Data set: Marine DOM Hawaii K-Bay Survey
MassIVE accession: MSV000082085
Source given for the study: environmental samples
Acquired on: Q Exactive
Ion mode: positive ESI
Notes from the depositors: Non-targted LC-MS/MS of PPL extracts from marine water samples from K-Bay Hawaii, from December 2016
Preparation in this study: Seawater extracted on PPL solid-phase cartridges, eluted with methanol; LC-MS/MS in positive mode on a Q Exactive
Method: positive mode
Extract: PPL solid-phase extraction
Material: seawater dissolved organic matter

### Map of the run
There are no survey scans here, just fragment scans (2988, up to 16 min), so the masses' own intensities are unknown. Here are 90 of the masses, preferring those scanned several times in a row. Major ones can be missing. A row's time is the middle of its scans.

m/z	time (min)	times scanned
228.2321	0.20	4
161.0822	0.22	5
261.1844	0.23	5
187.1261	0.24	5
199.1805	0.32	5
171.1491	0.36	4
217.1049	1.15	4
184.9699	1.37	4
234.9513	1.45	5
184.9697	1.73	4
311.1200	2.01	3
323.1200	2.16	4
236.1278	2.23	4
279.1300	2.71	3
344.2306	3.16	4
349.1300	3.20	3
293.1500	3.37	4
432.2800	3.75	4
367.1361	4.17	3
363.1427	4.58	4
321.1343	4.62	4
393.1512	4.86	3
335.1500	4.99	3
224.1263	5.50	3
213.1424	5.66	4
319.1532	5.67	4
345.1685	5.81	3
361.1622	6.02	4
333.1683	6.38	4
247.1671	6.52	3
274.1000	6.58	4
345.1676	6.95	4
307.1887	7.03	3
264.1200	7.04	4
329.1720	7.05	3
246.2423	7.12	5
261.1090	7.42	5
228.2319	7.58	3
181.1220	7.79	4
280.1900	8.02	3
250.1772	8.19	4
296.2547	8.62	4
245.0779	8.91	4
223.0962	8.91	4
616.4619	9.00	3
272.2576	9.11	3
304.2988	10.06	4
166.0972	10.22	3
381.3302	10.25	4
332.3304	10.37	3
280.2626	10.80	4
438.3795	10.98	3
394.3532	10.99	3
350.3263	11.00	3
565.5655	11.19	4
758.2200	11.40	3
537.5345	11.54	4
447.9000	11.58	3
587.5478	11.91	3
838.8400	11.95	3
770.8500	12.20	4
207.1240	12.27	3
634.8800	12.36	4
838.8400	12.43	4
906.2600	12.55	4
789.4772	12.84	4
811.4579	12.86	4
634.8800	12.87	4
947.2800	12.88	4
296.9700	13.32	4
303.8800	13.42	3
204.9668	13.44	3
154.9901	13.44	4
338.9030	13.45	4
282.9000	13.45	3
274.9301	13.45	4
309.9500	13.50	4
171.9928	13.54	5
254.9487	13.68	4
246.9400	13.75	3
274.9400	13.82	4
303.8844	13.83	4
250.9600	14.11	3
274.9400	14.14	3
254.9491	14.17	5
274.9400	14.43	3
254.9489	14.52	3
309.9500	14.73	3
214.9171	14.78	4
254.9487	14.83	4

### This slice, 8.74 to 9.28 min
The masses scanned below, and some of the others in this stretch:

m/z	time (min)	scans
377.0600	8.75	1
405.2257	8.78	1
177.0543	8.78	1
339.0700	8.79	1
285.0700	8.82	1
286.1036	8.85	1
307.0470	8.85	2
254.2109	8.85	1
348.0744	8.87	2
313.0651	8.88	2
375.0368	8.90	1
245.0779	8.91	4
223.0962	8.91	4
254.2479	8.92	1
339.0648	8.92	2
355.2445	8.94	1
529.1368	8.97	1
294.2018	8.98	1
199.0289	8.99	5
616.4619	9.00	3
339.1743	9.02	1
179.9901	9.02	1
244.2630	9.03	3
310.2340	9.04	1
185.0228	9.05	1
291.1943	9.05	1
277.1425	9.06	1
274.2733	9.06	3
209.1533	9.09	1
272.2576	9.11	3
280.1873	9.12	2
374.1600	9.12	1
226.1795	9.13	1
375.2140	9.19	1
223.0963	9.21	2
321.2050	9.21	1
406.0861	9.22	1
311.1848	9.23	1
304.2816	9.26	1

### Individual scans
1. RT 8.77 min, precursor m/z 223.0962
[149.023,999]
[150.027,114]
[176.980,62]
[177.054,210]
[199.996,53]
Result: C12H14O4, seen as [M+H]+; assigned to Diethyl phthalate, CCOC(=O)c1ccccc1C(=O)OCC.
Peak formulas, by exact mass:
- 177.054 = C10H9O3+ (C2H6O lost)
- 149.023 = C8H5O3+ (C4H10O lost)
Possible structures for C12H14O4 [M+H]+ (probability):
- Diethyl phthalate, CCOC(=O)c1ccccc1C(=O)OCC 92%
- something else 8%

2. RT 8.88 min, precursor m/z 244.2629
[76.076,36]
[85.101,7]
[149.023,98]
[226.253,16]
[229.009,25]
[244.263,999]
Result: Likely formula C15H33NO ([M+H]+, ion C15H34NO+).

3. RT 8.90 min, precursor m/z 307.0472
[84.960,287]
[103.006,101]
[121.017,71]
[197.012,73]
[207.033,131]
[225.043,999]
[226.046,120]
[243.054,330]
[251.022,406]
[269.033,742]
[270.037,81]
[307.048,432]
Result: Likely metal adduct ion.

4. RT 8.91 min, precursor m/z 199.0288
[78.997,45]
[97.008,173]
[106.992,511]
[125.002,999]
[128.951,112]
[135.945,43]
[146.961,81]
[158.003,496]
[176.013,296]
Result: Likely iron adduct ion: FeC7H13NO2+. A better scan would help confirm this.

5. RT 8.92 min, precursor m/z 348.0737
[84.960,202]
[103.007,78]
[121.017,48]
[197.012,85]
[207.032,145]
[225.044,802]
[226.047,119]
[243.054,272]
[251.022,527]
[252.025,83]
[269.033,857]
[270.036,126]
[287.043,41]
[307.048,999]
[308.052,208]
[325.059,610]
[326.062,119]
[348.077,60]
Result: Likely metal adduct ion.

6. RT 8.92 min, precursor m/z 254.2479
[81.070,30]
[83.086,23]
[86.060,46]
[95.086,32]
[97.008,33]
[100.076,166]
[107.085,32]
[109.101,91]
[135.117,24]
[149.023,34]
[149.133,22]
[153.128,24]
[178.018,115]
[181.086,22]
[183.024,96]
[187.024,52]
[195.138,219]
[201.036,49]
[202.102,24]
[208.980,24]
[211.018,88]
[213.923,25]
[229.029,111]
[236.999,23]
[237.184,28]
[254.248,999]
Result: Ion formula probably C16H32NO+. A better scan would help confirm this.

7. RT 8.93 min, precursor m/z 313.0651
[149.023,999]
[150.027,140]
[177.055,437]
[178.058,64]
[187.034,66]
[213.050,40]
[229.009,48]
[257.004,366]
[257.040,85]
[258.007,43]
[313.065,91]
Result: Neutral losses: C4H8 to 257.004. Ranked ion formulas (unconfirmed): C12H13N2O8+, score 0.15.

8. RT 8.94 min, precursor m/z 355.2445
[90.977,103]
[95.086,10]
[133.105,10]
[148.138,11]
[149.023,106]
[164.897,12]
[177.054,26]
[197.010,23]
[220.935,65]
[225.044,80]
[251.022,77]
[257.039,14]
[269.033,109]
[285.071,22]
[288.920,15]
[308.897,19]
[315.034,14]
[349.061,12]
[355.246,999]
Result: The ion is C18H36NaO5+. Another ion of the same compound would help confirm this.

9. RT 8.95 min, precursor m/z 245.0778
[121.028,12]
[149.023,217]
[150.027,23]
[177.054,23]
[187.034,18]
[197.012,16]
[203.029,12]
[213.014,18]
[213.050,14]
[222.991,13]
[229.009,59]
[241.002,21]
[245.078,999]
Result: Comes out with scan 1, and together they fit one molecule, C12H14O4, as [M+H]+ there and [M+Na]+ here. [M+Na]+ of C12H14O4, probably Diethyl phthalate, CCOC(=O)c1ccccc1C(=O)OCC.
Peak formulas, by exact mass:
- 245.078 = C12H14NaO4+ (precursor)
- 177.054 = C10H9O3+ (C2H5NaO lost)
- 149.023 = C8H5O3+ (C4H9NaO lost)
- 121.028 = C7H5O2+
Possible structures for C12H14O4 [M+Na]+ (probability):
- Diethyl phthalate, CCOC(=O)c1ccccc1C(=O)OCC 79%
- 3,3-diethoxy-2-benzofuran-1-one, CCOC1(OCC)OC(=O)c2ccccc21 9%
- diethyl benzene-1,4-dicarboxylate, CCOC(=O)c1ccc(C(=O)OCC)cc1 4%
- diethyl (2E,6E)-octa-2,6-dien-4-ynedioate, CCOC(=O)C=CC#CC=CC(=O)OCC 3%
- something else 5%

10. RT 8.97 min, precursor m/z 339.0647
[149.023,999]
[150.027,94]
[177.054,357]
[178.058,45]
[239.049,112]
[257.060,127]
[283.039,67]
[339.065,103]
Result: Likely calcium adduct ion: CaC16H15N2O4+.

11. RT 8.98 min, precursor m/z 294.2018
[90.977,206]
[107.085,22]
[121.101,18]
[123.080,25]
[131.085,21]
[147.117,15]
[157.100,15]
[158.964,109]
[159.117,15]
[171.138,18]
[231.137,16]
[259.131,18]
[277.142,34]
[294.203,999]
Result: Ion formula probably C15H29NNaO3+. Another ion of the same compound would help confirm this.

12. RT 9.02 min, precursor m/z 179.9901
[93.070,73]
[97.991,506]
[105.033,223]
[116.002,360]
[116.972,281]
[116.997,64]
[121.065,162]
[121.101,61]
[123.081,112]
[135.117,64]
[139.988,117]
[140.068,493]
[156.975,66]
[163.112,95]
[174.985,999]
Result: Likely calcium adduct ion: CaC5H6N3S+.

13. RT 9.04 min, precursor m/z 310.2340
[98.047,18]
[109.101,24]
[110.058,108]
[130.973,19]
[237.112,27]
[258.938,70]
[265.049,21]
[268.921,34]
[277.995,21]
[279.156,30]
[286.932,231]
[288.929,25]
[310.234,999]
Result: Ion formula probably C16H33NNaO3+. A better scan would help confirm this.

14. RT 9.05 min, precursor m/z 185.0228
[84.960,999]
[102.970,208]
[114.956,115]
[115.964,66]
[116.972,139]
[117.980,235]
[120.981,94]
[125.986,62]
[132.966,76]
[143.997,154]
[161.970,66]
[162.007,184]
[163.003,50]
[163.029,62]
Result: Likely inorganic or metal-containing ion.

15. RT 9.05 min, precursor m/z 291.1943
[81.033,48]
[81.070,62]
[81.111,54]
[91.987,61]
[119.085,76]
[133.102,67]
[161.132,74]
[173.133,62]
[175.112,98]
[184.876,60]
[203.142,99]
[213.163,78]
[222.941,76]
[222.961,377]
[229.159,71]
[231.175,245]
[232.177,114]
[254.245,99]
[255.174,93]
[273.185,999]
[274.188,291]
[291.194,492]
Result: Ion formula probably C18H27O3+.
Peak formulas, by exact mass:
- 291.194 = C18H27O3+ (precursor)
- 273.185 = C18H25O2+ (H2O lost)
- 255.174 = C18H23O+ (2 H2O lost)
- 231.175 = C16H23O+ (C2H4O2 lost)
- 229.159 = C16H21O+ (C2H6O2 lost)
- 213.163 = C16H21+ (C2H6O3 lost)
- 203.142 = C14H19O+ (C4H8O2 lost)
- 175.112 = C12H15O+
- 173.133 = C13H17+
- 161.132 = C12H17+
- 133.102 = C10H13+
- 119.085 = C9H11+
- 81.070 = C6H9+
- 81.033 = C5H5O+

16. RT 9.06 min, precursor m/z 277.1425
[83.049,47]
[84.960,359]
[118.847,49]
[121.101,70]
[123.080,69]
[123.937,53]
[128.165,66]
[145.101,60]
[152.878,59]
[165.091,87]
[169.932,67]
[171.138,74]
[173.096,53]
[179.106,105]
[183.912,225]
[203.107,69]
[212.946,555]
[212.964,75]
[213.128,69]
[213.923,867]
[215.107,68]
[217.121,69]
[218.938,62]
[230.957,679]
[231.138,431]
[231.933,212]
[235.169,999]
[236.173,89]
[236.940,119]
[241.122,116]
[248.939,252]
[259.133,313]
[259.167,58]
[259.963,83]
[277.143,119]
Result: Ion formula probably C16H21O4+. A better scan would help confirm this. Much of the strong signal is not assigned to this ion.

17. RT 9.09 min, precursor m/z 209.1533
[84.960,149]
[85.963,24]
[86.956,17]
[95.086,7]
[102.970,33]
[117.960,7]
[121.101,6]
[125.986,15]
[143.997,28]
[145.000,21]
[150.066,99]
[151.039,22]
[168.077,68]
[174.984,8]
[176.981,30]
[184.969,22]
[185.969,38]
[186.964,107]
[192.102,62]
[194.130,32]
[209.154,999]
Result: The ion is C13H21O2+. A better scan would help confirm this.

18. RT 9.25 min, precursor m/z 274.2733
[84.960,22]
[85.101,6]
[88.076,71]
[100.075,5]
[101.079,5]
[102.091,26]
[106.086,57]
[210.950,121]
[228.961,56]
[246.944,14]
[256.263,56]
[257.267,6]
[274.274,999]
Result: The ion is C16H36NO2+.

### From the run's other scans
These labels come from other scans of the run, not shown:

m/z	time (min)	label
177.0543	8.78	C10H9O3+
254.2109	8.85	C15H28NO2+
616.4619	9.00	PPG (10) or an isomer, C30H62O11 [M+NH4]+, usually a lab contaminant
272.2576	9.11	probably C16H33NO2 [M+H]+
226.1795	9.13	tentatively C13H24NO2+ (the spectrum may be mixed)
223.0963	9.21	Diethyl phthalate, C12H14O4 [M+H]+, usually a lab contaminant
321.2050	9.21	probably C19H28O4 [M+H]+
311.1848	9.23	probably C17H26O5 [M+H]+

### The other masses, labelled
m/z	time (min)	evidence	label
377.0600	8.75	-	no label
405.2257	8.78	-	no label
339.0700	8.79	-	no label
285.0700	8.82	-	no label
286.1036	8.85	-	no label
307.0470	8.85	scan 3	probably a metal adduct ion
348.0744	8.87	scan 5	probably a metal adduct ion
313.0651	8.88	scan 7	no label
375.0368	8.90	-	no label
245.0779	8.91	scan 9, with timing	probably [M+Na]+ of the molecule that gives 223.0962 (Diethyl phthalate), usually a lab contaminant
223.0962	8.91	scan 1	Diethyl phthalate, C12H14O4 [M+H]+, usually a lab contaminant
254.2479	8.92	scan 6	tentatively C16H32NO+
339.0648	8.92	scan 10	probably a calcium adduct ion
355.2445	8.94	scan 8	probably C18H36NaO5+
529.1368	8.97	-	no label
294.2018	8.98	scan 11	tentatively C15H29NNaO3+
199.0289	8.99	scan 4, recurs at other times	probably an iron adduct ion (perhaps background, or a peak's tail)
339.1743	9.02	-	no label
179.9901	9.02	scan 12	probably a calcium adduct ion
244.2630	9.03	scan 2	probably C15H33NO [M+H]+
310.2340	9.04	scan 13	tentatively C16H33NNaO3+
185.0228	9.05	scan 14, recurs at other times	probably an inorganic or metal-containing ion (perhaps background, or a peak's tail)
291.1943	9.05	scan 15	tentatively C18H27O3+
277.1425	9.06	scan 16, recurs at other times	tentatively C16H21O4+ (the spectrum may be mixed) (perhaps background, or a peak's tail)
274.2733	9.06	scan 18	probably C16H36NO2+
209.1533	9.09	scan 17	probably C13H21O2+
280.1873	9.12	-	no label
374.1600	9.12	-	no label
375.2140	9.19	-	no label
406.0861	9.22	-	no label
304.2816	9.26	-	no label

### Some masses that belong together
- At 8.91 min, 2 masses probably come from one molecule, Diethyl phthalate (C12H14O4), usually a lab contaminant: 223.0962 [M+H]+ and 245.0779 [M+Na]+.